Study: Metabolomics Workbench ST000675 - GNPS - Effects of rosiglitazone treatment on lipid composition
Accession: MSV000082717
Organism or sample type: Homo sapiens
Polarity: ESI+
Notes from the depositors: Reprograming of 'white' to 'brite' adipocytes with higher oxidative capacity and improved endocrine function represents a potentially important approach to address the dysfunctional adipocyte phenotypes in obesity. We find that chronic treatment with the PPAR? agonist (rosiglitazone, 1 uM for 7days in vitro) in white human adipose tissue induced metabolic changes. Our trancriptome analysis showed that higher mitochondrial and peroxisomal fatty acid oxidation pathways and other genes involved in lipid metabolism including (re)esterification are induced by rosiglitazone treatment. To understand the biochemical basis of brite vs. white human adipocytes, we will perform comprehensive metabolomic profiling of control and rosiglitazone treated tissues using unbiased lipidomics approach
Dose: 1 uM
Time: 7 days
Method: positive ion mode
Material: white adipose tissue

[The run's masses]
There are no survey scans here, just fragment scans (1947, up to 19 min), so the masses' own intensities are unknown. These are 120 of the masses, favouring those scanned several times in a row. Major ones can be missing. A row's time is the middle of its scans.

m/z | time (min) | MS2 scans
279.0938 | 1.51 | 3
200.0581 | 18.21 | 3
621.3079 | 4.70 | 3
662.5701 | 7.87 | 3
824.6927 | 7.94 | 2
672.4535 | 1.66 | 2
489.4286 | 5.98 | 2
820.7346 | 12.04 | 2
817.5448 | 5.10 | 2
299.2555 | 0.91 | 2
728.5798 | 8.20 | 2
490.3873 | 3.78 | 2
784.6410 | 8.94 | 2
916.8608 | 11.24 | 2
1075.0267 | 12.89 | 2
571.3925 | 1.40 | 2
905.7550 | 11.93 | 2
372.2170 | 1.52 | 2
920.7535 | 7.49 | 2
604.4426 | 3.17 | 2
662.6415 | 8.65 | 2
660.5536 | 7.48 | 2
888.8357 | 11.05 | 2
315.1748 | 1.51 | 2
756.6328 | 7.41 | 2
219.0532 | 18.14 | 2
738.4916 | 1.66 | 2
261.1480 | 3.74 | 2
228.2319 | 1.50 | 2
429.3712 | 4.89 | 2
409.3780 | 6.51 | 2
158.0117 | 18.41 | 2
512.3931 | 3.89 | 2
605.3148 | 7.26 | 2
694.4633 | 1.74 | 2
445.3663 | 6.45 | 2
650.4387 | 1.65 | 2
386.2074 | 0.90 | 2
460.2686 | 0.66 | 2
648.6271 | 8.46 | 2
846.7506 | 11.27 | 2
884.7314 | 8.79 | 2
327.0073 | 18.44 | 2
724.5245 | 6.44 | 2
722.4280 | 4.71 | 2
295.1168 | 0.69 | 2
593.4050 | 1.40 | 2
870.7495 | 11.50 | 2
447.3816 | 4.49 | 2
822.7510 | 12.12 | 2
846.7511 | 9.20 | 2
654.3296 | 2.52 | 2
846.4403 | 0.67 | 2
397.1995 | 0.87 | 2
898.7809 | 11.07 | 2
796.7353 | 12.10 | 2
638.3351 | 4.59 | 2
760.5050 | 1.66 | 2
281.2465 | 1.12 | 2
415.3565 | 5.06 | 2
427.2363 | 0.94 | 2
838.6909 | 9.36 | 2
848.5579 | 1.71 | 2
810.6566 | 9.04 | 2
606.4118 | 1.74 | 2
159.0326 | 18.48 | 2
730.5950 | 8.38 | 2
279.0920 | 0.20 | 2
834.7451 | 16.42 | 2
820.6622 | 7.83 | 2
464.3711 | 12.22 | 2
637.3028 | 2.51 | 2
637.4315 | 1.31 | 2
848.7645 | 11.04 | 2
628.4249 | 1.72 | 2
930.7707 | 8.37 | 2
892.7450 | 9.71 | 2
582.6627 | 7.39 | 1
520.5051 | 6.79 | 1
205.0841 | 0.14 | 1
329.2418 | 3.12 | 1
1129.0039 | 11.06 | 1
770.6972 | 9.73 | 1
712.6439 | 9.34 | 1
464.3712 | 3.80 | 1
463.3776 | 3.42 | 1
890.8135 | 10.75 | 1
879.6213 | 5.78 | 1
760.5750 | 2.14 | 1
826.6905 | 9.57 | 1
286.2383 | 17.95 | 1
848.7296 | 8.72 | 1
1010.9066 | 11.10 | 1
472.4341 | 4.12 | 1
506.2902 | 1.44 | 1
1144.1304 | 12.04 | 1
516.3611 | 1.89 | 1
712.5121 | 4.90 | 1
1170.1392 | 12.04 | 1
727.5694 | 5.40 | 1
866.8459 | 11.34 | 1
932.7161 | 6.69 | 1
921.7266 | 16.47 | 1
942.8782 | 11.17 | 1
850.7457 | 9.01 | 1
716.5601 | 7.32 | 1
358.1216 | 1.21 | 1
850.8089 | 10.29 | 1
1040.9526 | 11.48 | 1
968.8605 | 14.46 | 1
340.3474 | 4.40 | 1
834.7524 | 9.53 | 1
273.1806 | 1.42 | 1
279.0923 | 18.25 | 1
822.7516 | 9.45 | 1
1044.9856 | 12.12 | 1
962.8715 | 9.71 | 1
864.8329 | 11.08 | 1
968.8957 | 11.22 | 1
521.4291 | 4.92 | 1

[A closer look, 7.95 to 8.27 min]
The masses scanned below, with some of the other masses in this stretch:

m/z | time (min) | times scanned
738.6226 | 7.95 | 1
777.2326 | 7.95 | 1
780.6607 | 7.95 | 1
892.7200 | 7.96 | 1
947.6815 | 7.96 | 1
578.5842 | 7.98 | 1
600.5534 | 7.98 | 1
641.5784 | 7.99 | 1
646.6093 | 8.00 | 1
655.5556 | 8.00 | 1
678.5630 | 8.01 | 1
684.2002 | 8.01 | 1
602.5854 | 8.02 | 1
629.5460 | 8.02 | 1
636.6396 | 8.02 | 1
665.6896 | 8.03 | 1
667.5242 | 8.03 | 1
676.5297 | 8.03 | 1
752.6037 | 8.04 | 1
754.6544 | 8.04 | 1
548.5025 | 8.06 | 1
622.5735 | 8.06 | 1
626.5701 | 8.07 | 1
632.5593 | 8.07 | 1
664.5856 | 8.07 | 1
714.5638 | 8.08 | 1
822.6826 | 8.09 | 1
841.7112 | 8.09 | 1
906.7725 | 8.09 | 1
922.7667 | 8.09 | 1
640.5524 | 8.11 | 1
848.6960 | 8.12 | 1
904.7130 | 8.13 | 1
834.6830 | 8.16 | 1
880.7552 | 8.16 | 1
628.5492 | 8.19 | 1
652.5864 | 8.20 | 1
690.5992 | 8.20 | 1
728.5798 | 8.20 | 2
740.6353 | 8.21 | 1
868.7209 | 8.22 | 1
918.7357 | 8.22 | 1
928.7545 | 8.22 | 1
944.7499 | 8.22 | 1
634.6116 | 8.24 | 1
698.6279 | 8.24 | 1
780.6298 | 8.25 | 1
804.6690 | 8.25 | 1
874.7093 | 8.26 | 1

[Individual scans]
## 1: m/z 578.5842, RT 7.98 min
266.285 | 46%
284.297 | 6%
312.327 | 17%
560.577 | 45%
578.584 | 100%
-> Ion formula C38H76NO2+; adduct and structure open. Estimated probability 1.00.
Annotated peaks: 578.584 C38H76NO2+ (precursor); 560.577 C38H74NO+ (loss of H2O); 312.327 C20H42NO+; 284.297 C18H38NO+; 266.285 C18H36N+

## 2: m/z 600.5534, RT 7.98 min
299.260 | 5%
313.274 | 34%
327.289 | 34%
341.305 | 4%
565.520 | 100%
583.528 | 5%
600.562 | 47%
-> Fragments are those of a diacylglycerol. Mass fits DG 16:0_17:0, C36H70O5, as [M+NH4]+. Branching and the place of the chain on the backbone are not determined.
Annotated peaks: 600.562 C36H74NO5+ (precursor); 583.528 C36H71O5+ (loss of NH3); 565.520 C36H69O4+ (loss of H2O + NH3); 341.305 C21H41O3+; 327.289 C20H39O3+; 313.274 C19H37O3+; 299.260 C18H35O3+

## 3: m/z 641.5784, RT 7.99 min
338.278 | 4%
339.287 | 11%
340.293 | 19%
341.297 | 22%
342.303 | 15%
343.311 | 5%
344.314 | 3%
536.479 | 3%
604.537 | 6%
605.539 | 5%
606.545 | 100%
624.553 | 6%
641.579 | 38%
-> Ion formula C38H77N2O5+; adduct and structure open. This ion alone may not settle the call. Estimated probability 0.94.
Annotated peaks: 641.579 C38H77N2O5+ (precursor); 624.553 C38H74NO5+ (loss of NH3); 606.545 C38H72NO4+ (loss of H2O + NH3); 343.311 C23H39N2+; 341.297 C23H37N2+

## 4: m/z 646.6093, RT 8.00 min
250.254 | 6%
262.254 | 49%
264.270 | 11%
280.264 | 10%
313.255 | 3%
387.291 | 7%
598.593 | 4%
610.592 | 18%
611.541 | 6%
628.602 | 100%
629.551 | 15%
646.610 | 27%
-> Ion C42H80NO3+, likely [M+H]+ of C42H79NO3; structure open. Estimated probability 0.97. Likely class: Sphingolipids.
Annotated peaks: 646.610 C42H80NO3+ (precursor); 628.602 C42H78NO2+ (loss of H2O); 610.592 C42H76NO+ (loss of 2 H2O); 598.593 C41H76NO+ (loss of CH4O2); 280.264 C18H34NO+; 264.270 C18H34N+; 262.254 C18H32N+; 250.254 C17H32N+

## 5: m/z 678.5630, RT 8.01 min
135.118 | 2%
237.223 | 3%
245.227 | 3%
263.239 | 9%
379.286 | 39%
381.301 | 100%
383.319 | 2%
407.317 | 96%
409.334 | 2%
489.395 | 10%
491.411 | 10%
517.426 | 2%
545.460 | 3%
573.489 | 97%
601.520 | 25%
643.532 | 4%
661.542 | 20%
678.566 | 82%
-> [M+NH4]+ of TG 38:3, C41H72O6 (rule-based lipid annotation).
Annotated peaks: 678.566 C41H76NO6+ (precursor); 661.542 C41H73O6+ (loss of NH3); 601.520 C39H69O4+ (loss of C2H7NO2); 573.489 C37H65O4+ (loss of C4H11NO2); 491.411 C31H55O4+ (loss of C10H21NO2); 489.395 C31H53O4+ (loss of C10H23NO2); 407.317 C25H43O4+; 381.301 C23H41O4+; 379.286 C23H39O4+; 263.239 C18H31O+

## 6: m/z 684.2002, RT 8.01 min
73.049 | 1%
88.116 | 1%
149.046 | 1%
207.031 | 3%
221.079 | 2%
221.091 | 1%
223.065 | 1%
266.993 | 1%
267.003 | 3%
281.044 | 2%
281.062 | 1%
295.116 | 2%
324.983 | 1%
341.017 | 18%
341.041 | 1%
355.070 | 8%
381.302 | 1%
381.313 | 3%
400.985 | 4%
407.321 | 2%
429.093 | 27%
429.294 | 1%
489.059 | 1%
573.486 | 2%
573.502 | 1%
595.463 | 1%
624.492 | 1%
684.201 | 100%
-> Likely siloxane background ion. Estimated probability 0.95.

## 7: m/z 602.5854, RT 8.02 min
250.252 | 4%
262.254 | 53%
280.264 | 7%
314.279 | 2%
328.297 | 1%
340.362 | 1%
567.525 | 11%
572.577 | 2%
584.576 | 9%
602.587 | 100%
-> A weak lead: Cer 40:2;O2, C40H77NO3, [M+H-H2O]+. Estimated probability 0.65.
Annotated peaks: 602.587 C40H76NO2+ (precursor); 584.576 C40H74NO+ (loss of H2O); 572.577 C39H74NO+ (loss of CH2O); 280.264 C18H34NO+; 262.254 C18H32N+; 250.252 C17H32N+

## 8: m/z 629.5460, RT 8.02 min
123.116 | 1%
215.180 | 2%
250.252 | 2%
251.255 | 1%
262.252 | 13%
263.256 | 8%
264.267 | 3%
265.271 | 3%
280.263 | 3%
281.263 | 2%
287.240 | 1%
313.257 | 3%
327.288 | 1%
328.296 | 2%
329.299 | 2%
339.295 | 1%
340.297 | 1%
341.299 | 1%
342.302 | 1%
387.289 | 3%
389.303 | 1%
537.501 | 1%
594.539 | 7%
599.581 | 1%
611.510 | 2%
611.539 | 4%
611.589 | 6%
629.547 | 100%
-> Ion formula C41H73O4+; adduct and structure open.

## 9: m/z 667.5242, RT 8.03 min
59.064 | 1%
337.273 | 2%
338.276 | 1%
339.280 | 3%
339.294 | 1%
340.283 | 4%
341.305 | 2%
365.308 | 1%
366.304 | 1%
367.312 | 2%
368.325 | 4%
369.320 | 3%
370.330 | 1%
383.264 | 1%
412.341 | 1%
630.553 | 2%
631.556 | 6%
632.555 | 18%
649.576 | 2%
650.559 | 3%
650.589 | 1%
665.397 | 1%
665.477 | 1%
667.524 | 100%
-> Ion formula C41H72NaO5+; adduct and structure open. This ion alone may not settle the call.

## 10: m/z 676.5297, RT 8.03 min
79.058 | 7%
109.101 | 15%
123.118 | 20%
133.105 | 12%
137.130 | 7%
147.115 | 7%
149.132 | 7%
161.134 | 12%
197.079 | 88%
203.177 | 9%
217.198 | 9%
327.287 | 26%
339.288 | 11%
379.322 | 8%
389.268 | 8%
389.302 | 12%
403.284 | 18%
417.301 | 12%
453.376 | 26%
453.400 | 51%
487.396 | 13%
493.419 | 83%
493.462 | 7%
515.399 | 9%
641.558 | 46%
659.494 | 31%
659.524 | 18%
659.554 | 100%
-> Small ions: 161.134 C12H17+, 123.118 C9H15+.

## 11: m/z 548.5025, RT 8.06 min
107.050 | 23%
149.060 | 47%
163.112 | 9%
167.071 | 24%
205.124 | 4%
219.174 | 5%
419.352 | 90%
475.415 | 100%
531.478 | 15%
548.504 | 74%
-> Ion formula C35H66NO3+; adduct and structure open. Estimated probability 1.00. Likely class: Fatty Acyls.
Annotated peaks: 548.504 C35H66NO3+ (precursor); 531.478 C35H63O3+ (loss of NH3); 475.415 C31H55O3+ (loss of C4H11N); 419.352 C27H47O3+ (loss of C8H19N); 219.174 C15H23O+; 205.124 C13H17O2+; 167.071 C9H11O3+; 163.112 C11H15O+; 149.060 C9H9O2+; 107.050 C7H7O+

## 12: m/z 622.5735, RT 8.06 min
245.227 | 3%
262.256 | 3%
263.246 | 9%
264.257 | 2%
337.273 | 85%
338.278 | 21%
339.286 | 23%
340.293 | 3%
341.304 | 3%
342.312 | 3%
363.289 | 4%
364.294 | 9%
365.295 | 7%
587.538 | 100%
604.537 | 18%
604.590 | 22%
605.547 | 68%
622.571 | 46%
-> Ion C39H76NO4+, likely [M+NH4]+ of C39H72O4; structure open. Estimated probability 0.98. Likely class: Glycerolipids.
Annotated peaks: 622.571 C39H76NO4+ (precursor); 605.547 C39H73O4+ (loss of NH3); 587.538 C39H71O3+ (loss of H2O + NH3); 337.273 C21H37O3+

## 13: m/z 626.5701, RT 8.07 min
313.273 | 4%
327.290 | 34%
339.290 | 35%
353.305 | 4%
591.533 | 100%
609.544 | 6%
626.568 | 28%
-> Fragments are those of a diacylglycerol. Mass fits DG 17:0_18:1, C38H72O5, as [M+NH4]+.
Annotated peaks: 626.568 C38H76NO5+ (precursor); 609.544 C38H73O5+ (loss of NH3); 591.533 C38H71O4+ (loss of H2O + NH3); 353.305 C22H41O3+; 339.290 C21H39O3+; 327.290 C20H39O3+

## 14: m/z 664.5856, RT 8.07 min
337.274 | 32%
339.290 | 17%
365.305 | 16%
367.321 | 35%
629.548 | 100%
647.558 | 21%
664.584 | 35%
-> [M+NH4]+ of DG 38:3, C41H74O5 (rule-based lipid annotation). Only the total of carbons and double bonds is known.
Annotated peaks: 664.584 C41H78NO5+ (precursor); 647.558 C41H75O5+ (loss of NH3); 629.548 C41H73O4+ (loss of H2O + NH3); 367.321 C23H43O3+; 365.305 C23H41O3+; 339.290 C21H39O3+; 337.274 C21H37O3+

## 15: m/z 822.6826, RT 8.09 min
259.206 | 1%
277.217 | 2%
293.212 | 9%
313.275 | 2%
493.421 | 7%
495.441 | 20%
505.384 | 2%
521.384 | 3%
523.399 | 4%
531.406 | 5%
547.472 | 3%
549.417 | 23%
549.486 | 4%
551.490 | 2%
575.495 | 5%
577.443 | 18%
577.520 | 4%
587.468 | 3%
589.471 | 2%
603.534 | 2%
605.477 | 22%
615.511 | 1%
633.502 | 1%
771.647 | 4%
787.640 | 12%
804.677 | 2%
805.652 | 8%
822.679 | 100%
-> Ion formula C49H92NO8+; adduct and structure open. Estimated probability 0.99. Likely class: Glycerolipids.
Annotated peaks: 822.679 C49H92NO8+ (precursor); 805.652 C49H89O8+ (loss of NH3); 804.677 C49H90NO7+ (loss of H2O); 787.640 C49H87O7+ (loss of H2O + NH3); 605.477 C37H65O6+; 603.534 C39H71O4+; 577.520 C37H69O4+; 577.443 C35H61O6+; 549.486 C35H65O4+; 549.417 C33H57O6+; 547.472 C35H63O4+; 523.399 C31H55O6+; 521.384 C31H53O6+; 495.441 C31H59O4+; 313.275 C19H37O3+; 293.212 C18H29O3+; 277.217 C18H29O2+; 259.206 C18H27O+

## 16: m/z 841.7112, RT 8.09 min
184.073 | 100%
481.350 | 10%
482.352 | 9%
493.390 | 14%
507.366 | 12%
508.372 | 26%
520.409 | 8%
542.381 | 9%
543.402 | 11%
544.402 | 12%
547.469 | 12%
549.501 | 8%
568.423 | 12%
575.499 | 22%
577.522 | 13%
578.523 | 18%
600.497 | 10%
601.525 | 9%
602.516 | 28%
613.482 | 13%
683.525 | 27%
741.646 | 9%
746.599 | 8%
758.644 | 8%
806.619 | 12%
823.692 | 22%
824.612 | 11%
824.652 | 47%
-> Fragments are those of a sphingomyelin. Mass fits SM 44:2;O2, C49H97N2O6P, as [M+H]+.
Annotated peaks: 758.644 C44H89NO6P+ (loss of C5H9N); 520.409 C28H59NO5P+; 184.073 C5H15NO4P+

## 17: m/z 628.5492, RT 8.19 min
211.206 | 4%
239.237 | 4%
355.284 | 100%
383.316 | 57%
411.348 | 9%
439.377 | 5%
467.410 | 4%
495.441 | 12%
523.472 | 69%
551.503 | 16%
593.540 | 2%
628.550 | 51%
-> Lipid: TG 34:0 (C37H70O6, [M+NH4]+).
Annotated peaks: 628.550 C37H74NO6+ (precursor); 551.503 C35H67O4+ (loss of C2H7NO2); 523.472 C33H63O4+ (loss of C4H11NO2); 495.441 C31H59O4+ (loss of C6H15NO2); 467.410 C29H55O4+ (loss of C8H19NO2); 439.377 C27H51O4+ (loss of C10H23NO2); 411.348 C25H47O4+; 383.316 C23H43O4+; 355.284 C21H39O4+

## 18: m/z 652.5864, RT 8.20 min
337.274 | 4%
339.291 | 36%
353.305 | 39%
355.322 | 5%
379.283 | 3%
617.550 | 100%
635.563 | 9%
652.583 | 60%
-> Lipid: DG 18:1_19:1 (C40H74O5, [M+NH4]+). Chain lengths come from the fragments; sn-positions and double-bond positions are open.
Annotated peaks: 652.583 C40H78NO5+ (precursor); 635.563 C40H75O5+ (loss of NH3); 617.550 C40H73O4+ (loss of H2O + NH3); 355.322 C22H43O3+; 353.305 C22H41O3+; 339.291 C21H39O3+

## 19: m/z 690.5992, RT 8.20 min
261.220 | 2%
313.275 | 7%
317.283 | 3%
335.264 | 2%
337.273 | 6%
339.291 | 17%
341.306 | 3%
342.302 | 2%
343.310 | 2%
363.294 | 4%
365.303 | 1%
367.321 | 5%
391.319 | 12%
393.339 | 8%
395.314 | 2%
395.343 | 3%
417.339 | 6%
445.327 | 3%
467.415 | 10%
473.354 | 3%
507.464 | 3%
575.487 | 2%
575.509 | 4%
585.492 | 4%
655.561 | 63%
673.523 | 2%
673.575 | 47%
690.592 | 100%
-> diacylglycerol; DG 40:4; C43H76O5; [M+NH4]+.
Annotated peaks: 673.575 C43H77O5+ (loss of NH3); 417.339 C27H45O3+; 393.339 C25H45O3+; 391.319 C25H43O3+; 367.321 C23H43O3+; 341.306 C21H41O3+; 339.291 C21H39O3+; 337.273 C21H37O3+; 317.283 C22H37O+; 313.275 C19H37O3+

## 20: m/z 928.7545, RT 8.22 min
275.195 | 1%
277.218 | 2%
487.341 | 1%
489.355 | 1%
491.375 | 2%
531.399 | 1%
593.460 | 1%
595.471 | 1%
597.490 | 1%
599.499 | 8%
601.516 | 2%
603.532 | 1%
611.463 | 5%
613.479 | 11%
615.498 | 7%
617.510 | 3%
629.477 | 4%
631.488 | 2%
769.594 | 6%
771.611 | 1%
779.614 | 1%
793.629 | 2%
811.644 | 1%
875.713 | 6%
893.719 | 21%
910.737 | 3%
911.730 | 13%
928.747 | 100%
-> Neutral losses: NH3 to 911.730, H2O + NH3 to 893.719. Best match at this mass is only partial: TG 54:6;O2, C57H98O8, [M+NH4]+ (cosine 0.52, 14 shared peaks).

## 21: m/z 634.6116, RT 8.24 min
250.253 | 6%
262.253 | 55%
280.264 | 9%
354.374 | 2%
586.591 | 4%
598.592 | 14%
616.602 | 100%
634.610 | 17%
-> Ion C41H80NO3+, likely [M+H]+ of C41H79NO3; structure open. Estimated probability 0.99.
Annotated peaks: 634.610 C41H80NO3+ (precursor); 616.602 C41H78NO2+ (loss of H2O); 598.592 C41H76NO+ (loss of 2 H2O); 280.264 C18H34NO+; 262.253 C18H32N+; 250.253 C17H32N+

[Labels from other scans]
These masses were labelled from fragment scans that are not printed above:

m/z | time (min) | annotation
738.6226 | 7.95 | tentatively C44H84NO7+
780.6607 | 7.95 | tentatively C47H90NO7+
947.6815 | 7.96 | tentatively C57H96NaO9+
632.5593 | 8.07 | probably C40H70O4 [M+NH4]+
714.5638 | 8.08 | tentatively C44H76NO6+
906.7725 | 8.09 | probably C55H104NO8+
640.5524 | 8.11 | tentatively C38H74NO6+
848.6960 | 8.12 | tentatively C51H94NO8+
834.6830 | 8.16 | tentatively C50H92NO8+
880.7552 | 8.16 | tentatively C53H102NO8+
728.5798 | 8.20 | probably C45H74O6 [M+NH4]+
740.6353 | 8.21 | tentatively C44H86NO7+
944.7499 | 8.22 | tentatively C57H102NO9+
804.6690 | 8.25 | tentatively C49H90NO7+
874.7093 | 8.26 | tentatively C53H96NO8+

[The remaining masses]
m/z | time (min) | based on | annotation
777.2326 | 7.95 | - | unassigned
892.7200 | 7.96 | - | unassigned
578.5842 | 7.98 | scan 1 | C38H76NO2+
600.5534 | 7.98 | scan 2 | DG 16:0_17:0, C36H70O5 [M+NH4]+
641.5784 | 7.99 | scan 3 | probably C38H77N2O5+
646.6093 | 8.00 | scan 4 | probably C42H79NO3 [M+H]+
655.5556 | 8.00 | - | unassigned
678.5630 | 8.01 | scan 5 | TG 38:3, C41H72O6 [M+NH4]+
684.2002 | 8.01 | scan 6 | probably a siloxane background ion
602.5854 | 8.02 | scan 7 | tentatively Cer 40:2;O2, C40H77NO3 [M+H-H2O]+
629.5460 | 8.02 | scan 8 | probably C41H73O4+
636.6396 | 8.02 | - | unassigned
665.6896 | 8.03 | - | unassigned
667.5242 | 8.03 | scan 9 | probably C41H72NaO5+
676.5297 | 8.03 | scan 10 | unassigned
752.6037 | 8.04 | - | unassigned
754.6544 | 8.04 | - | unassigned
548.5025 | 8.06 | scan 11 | C35H66NO3+
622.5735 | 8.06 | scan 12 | probably C39H72O4 [M+NH4]+
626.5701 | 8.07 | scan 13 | DG 17:0_18:1, C38H72O5 [M+NH4]+
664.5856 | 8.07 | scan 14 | DG 38:3, C41H74O5 [M+NH4]+
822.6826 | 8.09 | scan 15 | C49H92NO8+
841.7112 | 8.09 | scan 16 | SM 44:2;O2, C49H97N2O6P [M+H]+
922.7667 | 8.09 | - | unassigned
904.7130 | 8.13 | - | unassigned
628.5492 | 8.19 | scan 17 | TG 34:0, C37H70O6 [M+NH4]+
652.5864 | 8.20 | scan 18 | DG 18:1_19:1, C40H74O5 [M+NH4]+
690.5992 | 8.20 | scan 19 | DG 40:4, C43H76O5 [M+NH4]+
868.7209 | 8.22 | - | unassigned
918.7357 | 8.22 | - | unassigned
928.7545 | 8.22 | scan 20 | unassigned
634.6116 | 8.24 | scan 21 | probably C41H79NO3 [M+H]+
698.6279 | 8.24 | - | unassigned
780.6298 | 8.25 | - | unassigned